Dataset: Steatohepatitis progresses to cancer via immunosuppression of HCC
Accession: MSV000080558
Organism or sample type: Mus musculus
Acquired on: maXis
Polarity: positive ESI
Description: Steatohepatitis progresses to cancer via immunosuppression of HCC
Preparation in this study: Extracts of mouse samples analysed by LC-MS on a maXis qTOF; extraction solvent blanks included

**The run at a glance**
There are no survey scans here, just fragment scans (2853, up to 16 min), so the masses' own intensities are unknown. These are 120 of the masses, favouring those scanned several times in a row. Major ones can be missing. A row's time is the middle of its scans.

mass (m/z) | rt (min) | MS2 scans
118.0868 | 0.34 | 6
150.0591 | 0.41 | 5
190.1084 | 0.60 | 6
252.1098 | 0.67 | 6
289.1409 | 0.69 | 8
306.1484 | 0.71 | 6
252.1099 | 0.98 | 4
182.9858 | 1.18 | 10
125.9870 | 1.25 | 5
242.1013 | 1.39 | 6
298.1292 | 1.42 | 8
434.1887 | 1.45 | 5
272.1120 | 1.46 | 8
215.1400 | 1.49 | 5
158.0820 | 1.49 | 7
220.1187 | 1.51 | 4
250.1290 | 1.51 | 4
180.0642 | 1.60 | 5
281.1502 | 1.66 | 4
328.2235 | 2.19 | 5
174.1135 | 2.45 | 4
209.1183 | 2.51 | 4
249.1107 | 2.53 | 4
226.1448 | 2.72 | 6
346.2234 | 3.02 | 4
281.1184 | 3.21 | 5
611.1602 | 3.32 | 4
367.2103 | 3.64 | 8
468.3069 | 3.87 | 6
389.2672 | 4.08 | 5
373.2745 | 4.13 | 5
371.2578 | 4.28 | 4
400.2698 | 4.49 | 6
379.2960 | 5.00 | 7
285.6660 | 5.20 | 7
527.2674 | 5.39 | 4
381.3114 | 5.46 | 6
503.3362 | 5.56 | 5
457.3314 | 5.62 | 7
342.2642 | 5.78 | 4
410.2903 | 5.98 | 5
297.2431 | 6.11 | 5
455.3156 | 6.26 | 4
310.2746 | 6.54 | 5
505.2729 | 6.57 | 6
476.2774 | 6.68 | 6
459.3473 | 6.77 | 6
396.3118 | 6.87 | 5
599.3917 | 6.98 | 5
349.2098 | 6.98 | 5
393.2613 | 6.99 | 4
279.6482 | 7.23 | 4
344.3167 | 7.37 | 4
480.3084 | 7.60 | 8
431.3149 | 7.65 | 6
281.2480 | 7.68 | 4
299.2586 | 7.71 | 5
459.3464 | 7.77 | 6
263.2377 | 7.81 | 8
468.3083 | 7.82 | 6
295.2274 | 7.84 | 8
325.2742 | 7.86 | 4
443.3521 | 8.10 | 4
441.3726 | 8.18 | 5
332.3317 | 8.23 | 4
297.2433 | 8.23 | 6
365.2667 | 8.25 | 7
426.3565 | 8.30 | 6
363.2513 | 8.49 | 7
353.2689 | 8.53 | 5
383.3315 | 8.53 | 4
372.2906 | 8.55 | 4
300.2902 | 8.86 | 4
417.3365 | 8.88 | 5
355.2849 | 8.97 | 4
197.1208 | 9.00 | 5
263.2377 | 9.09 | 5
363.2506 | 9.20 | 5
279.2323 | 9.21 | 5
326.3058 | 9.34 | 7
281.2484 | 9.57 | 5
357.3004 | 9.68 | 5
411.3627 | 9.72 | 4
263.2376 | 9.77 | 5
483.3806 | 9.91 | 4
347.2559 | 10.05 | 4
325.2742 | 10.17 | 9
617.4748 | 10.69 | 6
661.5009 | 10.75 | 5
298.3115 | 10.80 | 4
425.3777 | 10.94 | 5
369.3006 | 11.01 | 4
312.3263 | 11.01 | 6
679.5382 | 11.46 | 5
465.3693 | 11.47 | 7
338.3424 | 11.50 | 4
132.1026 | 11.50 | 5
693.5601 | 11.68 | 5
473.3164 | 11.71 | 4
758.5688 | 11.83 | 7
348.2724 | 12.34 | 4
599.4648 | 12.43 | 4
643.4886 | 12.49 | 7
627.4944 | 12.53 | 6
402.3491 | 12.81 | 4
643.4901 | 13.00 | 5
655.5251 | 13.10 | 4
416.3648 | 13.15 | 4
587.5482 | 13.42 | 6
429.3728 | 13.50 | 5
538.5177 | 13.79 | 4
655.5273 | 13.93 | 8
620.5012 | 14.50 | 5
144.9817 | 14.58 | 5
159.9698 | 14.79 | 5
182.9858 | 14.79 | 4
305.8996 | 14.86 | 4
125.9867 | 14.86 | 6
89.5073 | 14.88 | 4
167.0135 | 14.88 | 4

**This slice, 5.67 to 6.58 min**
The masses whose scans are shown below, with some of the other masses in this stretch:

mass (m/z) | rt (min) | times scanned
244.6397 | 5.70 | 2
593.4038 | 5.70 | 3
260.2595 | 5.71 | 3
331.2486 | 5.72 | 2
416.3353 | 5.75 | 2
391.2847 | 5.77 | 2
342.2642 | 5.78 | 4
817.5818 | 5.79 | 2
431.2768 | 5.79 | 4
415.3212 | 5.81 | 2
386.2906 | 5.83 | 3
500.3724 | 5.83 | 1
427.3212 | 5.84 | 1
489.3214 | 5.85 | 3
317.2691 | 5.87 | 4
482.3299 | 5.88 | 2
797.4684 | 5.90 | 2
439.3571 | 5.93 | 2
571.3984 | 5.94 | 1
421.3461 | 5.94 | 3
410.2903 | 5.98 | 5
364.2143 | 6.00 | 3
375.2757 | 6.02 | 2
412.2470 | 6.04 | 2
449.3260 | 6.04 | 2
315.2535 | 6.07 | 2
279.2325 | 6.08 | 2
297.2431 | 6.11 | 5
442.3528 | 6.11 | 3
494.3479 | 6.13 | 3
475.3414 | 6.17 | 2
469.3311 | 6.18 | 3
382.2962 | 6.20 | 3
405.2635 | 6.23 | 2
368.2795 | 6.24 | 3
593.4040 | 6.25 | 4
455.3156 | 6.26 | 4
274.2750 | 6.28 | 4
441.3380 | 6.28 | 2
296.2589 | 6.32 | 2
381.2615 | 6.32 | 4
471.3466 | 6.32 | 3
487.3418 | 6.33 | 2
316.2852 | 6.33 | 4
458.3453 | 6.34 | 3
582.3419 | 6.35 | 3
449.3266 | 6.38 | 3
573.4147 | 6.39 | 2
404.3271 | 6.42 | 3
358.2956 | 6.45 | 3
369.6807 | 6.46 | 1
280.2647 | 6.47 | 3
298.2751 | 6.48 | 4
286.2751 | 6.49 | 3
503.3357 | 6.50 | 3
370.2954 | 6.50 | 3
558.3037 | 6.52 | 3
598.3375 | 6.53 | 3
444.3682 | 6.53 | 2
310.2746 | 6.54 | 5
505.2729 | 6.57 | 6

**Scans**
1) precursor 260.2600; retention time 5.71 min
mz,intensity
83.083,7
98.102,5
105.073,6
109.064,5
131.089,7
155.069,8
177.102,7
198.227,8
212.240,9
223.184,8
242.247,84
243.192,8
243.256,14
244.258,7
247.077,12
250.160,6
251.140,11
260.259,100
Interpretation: Composition C15H34NO2+; not identified further. A better scan would help confirm this. Estimated probability 0.92.
Fragment ions: 242.247 C15H32NO+ (loss of H2O) | 260.259 C15H34NO2+ (precursor)

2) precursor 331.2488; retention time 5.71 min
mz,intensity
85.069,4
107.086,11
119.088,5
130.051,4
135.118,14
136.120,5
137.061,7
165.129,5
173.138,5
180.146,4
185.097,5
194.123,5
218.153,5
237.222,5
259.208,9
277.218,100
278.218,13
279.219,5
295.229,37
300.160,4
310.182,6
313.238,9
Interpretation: Likely formula C18H34O5 ([M+H]+, ion C18H35O5+). Estimated probability 0.82.
Fragment ions: 107.086 C8H11+ | 135.118 C10H15+ | 137.061 C8H9O2+ | 237.222 C16H29O+ (loss of C2H6O4) | 277.218 C18H29O2+ (loss of 3 H2O) | 295.229 C18H31O3+ (loss of 2 H2O) | 313.238 C18H33O4+ (loss of H2O)

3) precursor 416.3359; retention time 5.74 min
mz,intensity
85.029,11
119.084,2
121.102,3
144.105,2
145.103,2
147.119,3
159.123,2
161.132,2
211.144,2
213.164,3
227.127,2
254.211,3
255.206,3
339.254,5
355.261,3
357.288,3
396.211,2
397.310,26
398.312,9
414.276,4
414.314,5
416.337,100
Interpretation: Small ions: 85.029 C4H5O2+. Formula: undetermined. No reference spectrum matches.

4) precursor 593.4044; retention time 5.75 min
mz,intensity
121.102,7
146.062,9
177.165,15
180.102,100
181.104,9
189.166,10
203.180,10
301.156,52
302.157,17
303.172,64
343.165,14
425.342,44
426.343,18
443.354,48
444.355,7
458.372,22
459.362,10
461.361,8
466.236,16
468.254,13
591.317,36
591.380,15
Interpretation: Composition C34H57O8+; not identified further. A better scan would help confirm this.

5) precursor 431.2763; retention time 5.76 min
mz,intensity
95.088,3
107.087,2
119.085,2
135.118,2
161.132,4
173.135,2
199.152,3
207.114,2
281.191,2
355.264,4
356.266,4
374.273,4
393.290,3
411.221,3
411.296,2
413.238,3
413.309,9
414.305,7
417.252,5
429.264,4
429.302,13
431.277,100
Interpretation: Composition C24H40NaO5+; not identified further. A better scan would help confirm this.

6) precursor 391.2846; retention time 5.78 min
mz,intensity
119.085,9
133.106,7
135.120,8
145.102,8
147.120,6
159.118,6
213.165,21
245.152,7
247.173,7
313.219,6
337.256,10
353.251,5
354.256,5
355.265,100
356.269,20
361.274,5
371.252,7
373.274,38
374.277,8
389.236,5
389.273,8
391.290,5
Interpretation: Composition C24H39O4+; not identified further. A better scan would help confirm this. Estimated probability 0.98.
Chance of each structure: 3beta-Hydroxy-11-oxo-5beta-cholan-24-oic Acid, CC(CCC(=O)O)C1CCC2C3CCC4CC(O)CCC4(C)C3C(=O)CC12C as [M+H]+: 5% | cholic acid, CC(CCC(=O)O)C1CCC2C3C(O)CC4CC(O)CCC4(C)C3CC(O)C12C as [M+H-H2O]+: 4% | 3a,7k-chenodeoxy-cholic-acid, CC(CCC(=O)O)C1CCC2C3C(=O)CC4CC(O)CCC4(C)C3CCC12C as [M+H]+: 3% | other: 88%
Fragment ions: 119.085 C9H11+ | 145.102 C11H13+ | 159.118 C12H15+ | 213.165 C16H21+ | 355.265 C24H35O2+ (loss of 2 H2O) | 361.274 C23H37O3+ (loss of CH2O) | 373.274 C24H37O3+ (loss of H2O) | 391.290 C24H39O4+ (precursor)

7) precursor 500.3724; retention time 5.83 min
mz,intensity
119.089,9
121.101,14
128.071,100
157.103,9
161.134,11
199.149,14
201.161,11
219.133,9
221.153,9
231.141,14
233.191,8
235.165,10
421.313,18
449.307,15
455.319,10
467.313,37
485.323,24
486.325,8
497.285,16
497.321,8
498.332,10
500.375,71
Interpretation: Small ions: 128.071 C6H10NO2+, 121.101 C9H13+. Formula: undetermined. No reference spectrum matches.

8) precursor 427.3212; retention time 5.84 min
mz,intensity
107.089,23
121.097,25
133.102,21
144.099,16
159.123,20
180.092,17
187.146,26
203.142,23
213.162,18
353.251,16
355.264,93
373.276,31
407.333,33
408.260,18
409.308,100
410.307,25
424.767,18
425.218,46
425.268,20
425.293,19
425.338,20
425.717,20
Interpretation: Small ions: 133.102 C10H13+, 121.097 C4H13N2O2+. Formula: undetermined. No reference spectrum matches.

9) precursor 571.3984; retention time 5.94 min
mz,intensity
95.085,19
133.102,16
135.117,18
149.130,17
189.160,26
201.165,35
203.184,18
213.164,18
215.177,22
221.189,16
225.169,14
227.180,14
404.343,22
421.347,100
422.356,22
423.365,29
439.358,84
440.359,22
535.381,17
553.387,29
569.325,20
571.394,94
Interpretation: Neutral losses: H2O to 553.387, C5H8O4 to 439.358. Small ions: 135.117 C10H15+, 133.102 C10H13+, 95.085 C7H11+. Formula: undetermined. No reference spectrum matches.

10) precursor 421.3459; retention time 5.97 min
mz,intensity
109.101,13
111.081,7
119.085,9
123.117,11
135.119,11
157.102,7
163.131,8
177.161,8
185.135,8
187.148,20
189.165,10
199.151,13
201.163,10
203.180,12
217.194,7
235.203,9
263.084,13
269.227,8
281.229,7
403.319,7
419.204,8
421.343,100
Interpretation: Small ions: 157.102 C12H13+, 123.117 C9H15+, 119.085 C9H11+, 111.081 C7H11O+, 109.101 C8H13+. Formula: undetermined. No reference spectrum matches.

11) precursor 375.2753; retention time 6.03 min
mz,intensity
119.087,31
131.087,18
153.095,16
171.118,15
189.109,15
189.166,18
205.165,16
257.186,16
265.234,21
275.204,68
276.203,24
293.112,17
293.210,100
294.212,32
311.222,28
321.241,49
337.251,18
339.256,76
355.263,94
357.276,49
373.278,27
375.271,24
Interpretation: Neutral losses: 2 H2O to 339.256. Small ions: 171.118 C13H15+. Formula: undetermined. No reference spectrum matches.

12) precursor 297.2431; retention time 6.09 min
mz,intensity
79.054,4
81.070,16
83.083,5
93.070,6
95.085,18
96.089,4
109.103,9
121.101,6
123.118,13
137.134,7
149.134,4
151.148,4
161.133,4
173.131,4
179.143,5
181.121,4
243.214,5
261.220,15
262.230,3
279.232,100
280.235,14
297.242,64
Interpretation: Composition C18H33O3+; not identified further. Estimated probability 1.00.
Fragment ions: 81.070 C6H9+ | 93.070 C7H9+ | 95.085 C7H11+ | 121.101 C9H13+ | 123.118 C9H15+ | 179.143 C12H19O+ | 261.220 C18H29O+ (loss of 2 H2O) | 279.232 C18H31O2+ (loss of H2O) | 297.242 C18H33O3+ (precursor)

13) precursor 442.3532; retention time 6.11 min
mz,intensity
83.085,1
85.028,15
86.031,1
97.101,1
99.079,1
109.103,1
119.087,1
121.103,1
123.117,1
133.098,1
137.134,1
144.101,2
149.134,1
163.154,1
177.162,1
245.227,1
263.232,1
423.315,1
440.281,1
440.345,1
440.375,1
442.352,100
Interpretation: Fragments are those of a acylcarnitine. Mass fits CAR 18:1;O, C25H47NO5, as [M+H]+.
Fragment ions: 83.085 C6H11+ | 85.028 C4H5O2+ | 97.101 C7H13+ | 119.087 C9H11+ | 123.117 C9H15+ | 144.101 C7H14NO2+ | 442.352 C25H48NO5+ (precursor)

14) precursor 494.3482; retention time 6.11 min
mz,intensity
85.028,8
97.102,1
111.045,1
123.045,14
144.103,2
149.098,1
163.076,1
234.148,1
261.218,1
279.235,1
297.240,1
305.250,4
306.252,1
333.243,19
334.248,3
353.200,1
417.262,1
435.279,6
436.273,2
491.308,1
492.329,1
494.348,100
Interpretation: Level 3: CAR 21:4;O2 | C28H47NO6 | [M+H]+.
Fragment ions: 85.028 C4H5O2+ | 111.045 C6H7O2+ | 123.045 C7H7O2+ | 144.103 C7H14NO2+ | 163.076 C10H11O2+ | 333.243 C21H33O3+ | 417.262 C25H37O5+ | 436.273 C24H38NO6+ (loss of C4H10) | 494.348 C28H48NO6+ (precursor)

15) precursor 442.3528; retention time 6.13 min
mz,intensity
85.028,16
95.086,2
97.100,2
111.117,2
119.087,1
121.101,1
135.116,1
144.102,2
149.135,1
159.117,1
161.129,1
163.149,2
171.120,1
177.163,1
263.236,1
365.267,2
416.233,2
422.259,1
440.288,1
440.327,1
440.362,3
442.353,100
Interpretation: CAR 18:1;O, C25H47NO5, [M+H]+; acylcarnitine by its class-specific fragments. The places of the oxygens and of any double bond are not determined.
Fragment ions: 85.028 C4H5O2+ | 95.086 C7H11+ | 97.100 C7H13+ | 111.117 C8H15+ | 119.087 C9H11+ | 121.101 C9H13+ | 135.116 C10H15+ | 144.102 C7H14NO2+ | 159.117 C12H15+ | 163.149 C12H19+ | 263.236 C18H31O+ | 442.353 C25H48NO5+ (precursor)

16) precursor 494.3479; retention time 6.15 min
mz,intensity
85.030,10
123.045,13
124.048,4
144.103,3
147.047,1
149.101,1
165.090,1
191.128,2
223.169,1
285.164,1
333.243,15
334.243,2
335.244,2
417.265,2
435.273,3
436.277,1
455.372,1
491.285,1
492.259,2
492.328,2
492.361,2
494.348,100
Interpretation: Lipid: CAR 21:4;O2 (C28H47NO6, [M+H]+).
Fragment ions: 123.045 C7H7O2+ | 144.103 C7H14NO2+ | 165.090 C10H13O2+ | 191.128 C9H19O4+ | 223.169 C14H23O2+ | 333.243 C21H33O3+ | 335.244 C17H35O6+ | 417.265 C25H37O5+ | 435.273 C25H39O6+ (loss of C3H9N) | 494.348 C28H48NO6+ (precursor)

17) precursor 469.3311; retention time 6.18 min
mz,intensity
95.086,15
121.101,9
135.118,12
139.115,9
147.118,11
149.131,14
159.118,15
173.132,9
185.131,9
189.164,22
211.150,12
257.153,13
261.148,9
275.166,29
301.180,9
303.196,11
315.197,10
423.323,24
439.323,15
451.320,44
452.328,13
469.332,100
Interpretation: Composition C30H45O4+; not identified further. Estimated probability 1.00.
Fragment ions: 95.086 C7H11+ | 121.101 C9H13+ | 135.118 C10H15+ | 159.118 C12H15+ | 189.164 C14H21+ | 257.153 C17H21O2+ | 261.148 C16H21O3+ | 275.166 C17H23O3+ | 301.180 C19H25O3+ | 303.196 C19H27O3+ | 315.197 C20H27O3+ | 439.323 C29H43O3+ (loss of CH2O) | 451.320 C30H43O3+ (loss of H2O) | 452.328 C30H44O3+• | 469.332 C30H45O4+ (precursor)

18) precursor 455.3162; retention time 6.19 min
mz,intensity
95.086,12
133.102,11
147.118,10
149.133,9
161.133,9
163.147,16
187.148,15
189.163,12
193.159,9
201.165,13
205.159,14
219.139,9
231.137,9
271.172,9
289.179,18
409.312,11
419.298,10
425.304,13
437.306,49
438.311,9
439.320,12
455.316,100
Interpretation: Composition C29H43O4+; not identified further. Estimated probability 0.98.
Fragment ions: 95.086 C7H11+ | 133.102 C10H13+ | 147.118 C11H15+ | 149.133 C11H17+ | 161.133 C12H17+ | 187.148 C14H19+ | 189.163 C14H21+ | 193.159 C13H21O+ | 201.165 C15H21+ | 205.159 C14H21O+ | 219.139 C14H19O2+ | 231.137 C15H19O2+ | 289.179 C18H25O3+ | 409.312 C28H41O2+ (loss of CH2O2) | 419.298 C29H39O2+ (loss of 2 H2O) | 425.304 C28H41O3+ (loss of CH2O) | 437.306 C29H41O3+ (loss of H2O) | 455.316 C29H43O4+ (precursor)

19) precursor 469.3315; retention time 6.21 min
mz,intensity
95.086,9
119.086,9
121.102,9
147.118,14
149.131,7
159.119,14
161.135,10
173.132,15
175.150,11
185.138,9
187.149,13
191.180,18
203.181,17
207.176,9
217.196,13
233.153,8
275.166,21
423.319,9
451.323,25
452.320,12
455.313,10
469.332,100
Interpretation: Composition C30H45O4+; not identified further. Estimated probability 1.00.
Fragment ions: 95.086 C7H11+ | 119.086 C9H11+ | 121.102 C9H13+ | 187.149 C14H19+ | 191.180 C14H23+ | 207.176 C14H23O+ | 217.196 C16H25+ | 233.153 C15H21O2+ | 275.166 C17H23O3+ | 451.323 C30H43O3+ (loss of H2O) | 469.332 C30H45O4+ (precursor)

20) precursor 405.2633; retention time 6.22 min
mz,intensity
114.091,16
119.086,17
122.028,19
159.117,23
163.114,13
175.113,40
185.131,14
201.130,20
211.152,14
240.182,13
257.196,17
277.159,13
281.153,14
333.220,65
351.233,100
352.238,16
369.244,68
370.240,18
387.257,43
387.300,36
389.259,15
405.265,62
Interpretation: Likely formula C24H36O5 ([M+H]+, ion C24H37O5+).

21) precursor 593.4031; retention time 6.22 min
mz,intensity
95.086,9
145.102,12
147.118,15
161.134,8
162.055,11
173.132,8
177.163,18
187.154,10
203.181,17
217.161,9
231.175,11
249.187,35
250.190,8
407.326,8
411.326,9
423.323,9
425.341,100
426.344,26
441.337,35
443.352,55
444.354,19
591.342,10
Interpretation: Likely formula C34H56O8 ([M+H]+, ion C34H57O8+). Estimated probability 0.81.
Fragment ions: 95.086 C7H11+ | 145.102 C11H13+ | 173.132 C13H17+ | 203.181 C15H23+ | 231.175 C16H23O+ | 249.187 C16H25O2+ | 411.326 C28H43O2+ | 425.341 C29H45O2+ | 441.337 C29H45O3+ | 443.352 C29H47O3+

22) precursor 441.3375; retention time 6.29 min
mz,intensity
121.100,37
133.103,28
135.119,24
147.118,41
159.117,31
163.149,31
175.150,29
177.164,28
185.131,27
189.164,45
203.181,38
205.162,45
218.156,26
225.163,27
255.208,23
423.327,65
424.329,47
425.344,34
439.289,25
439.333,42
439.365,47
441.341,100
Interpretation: Neutral losses: H2O to 423.327. Small ions: 163.149 C12H19+, 159.117 C12H15+, 147.118 C11H15+. Formula: undetermined. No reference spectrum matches.

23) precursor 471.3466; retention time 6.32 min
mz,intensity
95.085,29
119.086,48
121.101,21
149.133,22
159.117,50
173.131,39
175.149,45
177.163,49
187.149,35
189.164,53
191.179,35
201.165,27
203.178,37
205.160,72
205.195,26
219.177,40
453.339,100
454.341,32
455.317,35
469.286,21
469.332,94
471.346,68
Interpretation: Composition C30H47O4+; not identified further. Estimated probability 1.00.
Fragment ions: 95.085 C7H11+ | 119.086 C9H11+ | 121.101 C9H13+ | 149.133 C11H17+ | 159.117 C12H15+ | 175.149 C13H19+ | 177.163 C13H21+ | 187.149 C14H19+ | 189.164 C14H21+ | 191.179 C14H23+ | 201.165 C15H21+ | 205.160 C14H21O+ | 205.195 C15H25+ | 453.339 C30H45O3+ (loss of H2O) | 455.317 C29H43O4+ (loss of CH4) | 471.346 C30H47O4+ (precursor)

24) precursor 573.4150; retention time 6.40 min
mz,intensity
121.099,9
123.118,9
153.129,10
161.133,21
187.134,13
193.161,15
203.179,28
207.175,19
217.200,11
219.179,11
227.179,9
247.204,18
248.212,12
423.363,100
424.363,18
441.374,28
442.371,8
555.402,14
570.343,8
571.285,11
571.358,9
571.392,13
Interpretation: Composition C35H57O6+; not identified further. Estimated probability 0.98. Likely class: Prenol lipids.
Fragment ions: 153.129 C10H17O+ | 161.133 C12H17+ | 187.134 C10H19O3+ | 203.179 C15H23+ | 207.175 C14H23O+ | 227.179 C17H23+ | 423.363 C30H47O+ | 441.374 C30H49O2+

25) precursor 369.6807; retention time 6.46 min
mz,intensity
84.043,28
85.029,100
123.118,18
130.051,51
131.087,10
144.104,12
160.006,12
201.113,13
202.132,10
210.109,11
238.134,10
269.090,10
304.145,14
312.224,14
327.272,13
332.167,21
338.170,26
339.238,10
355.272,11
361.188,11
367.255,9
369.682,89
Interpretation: Small ions: 130.051 C5H8NO3+, 123.118 C9H15+, 85.029 C4H5O2+. Formula: undetermined. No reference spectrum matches.

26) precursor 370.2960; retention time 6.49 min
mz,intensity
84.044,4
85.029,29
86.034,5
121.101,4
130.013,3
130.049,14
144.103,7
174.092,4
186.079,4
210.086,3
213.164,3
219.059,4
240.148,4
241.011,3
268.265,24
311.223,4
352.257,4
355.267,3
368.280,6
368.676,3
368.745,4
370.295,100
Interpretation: Level 3: CAR 14:1 | C21H39NO4 | [M+H]+.
Fragment ions: 84.044 C4H6NO+ | 85.029 C4H5O2+ | 121.101 C9H13+ | 130.049 C5H8NO3+ | 144.103 C7H14NO2+ | 174.092 C11H12NO+ | 268.265 C17H34NO+ | 311.223 C18H31O4+ (loss of C3H9N) | 370.295 C21H40NO4+ (precursor)

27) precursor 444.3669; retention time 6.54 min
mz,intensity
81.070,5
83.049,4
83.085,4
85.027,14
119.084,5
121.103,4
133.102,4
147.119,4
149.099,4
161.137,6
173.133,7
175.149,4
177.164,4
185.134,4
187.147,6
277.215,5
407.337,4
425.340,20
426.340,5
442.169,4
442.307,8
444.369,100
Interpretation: Ion formula probably C25H50NO5+. A better scan would help confirm this.

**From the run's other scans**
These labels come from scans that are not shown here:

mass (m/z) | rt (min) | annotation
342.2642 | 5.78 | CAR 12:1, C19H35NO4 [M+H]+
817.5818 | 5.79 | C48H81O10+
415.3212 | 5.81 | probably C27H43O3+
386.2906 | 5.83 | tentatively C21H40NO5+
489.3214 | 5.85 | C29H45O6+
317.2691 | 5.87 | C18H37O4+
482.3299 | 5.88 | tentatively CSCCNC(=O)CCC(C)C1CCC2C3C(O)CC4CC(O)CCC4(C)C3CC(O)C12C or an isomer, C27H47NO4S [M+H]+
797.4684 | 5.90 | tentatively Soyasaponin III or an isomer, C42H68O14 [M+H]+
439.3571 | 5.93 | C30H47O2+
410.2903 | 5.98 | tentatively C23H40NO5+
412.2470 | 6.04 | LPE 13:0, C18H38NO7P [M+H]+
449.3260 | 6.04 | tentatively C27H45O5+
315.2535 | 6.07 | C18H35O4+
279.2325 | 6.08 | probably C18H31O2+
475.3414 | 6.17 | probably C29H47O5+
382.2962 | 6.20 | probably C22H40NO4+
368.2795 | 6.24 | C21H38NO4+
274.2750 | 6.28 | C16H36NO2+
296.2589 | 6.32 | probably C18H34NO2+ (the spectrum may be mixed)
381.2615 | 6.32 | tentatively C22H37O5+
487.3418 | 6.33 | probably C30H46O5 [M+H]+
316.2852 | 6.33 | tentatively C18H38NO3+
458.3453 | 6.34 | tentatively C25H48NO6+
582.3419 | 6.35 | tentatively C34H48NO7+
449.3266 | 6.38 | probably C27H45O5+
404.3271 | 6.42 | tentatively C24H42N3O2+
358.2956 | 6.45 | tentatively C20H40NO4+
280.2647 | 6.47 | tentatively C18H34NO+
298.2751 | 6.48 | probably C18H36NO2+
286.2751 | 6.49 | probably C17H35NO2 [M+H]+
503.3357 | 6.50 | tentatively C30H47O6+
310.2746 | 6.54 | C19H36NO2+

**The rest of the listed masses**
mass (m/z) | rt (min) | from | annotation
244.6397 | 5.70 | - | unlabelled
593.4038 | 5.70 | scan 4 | probably C34H57O8+
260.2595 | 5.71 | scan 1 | probably C15H34NO2+
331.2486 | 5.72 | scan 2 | probably C18H34O5 [M+H]+
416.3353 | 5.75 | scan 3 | unlabelled
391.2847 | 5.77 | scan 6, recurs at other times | probably C24H39O4+ (perhaps background, or a peak's tail)
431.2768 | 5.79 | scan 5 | probably C24H40NaO5+
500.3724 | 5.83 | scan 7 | unlabelled
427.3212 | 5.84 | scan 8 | unlabelled
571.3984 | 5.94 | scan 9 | unlabelled
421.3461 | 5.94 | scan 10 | unlabelled
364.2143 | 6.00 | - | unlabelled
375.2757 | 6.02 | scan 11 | unlabelled
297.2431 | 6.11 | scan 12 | C18H33O3+
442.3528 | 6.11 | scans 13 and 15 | CAR 18:1;O, C25H47NO5 [M+H]+
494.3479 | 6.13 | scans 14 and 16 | CAR 21:4;O2, C28H47NO6 [M+H]+
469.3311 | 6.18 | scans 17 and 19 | C30H45O4+
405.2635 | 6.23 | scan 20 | probably C24H36O5 [M+H]+
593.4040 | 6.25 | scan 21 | probably C34H56O8 [M+H]+
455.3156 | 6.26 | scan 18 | C29H43O4+
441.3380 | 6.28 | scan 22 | unlabelled
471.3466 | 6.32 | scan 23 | C30H47O4+
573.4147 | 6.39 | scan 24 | C35H57O6+
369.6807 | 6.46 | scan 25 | unlabelled
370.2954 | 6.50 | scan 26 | CAR 14:1, C21H39NO4 [M+H]+
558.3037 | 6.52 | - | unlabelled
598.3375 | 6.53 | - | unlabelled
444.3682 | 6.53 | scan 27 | tentatively C25H50NO5+
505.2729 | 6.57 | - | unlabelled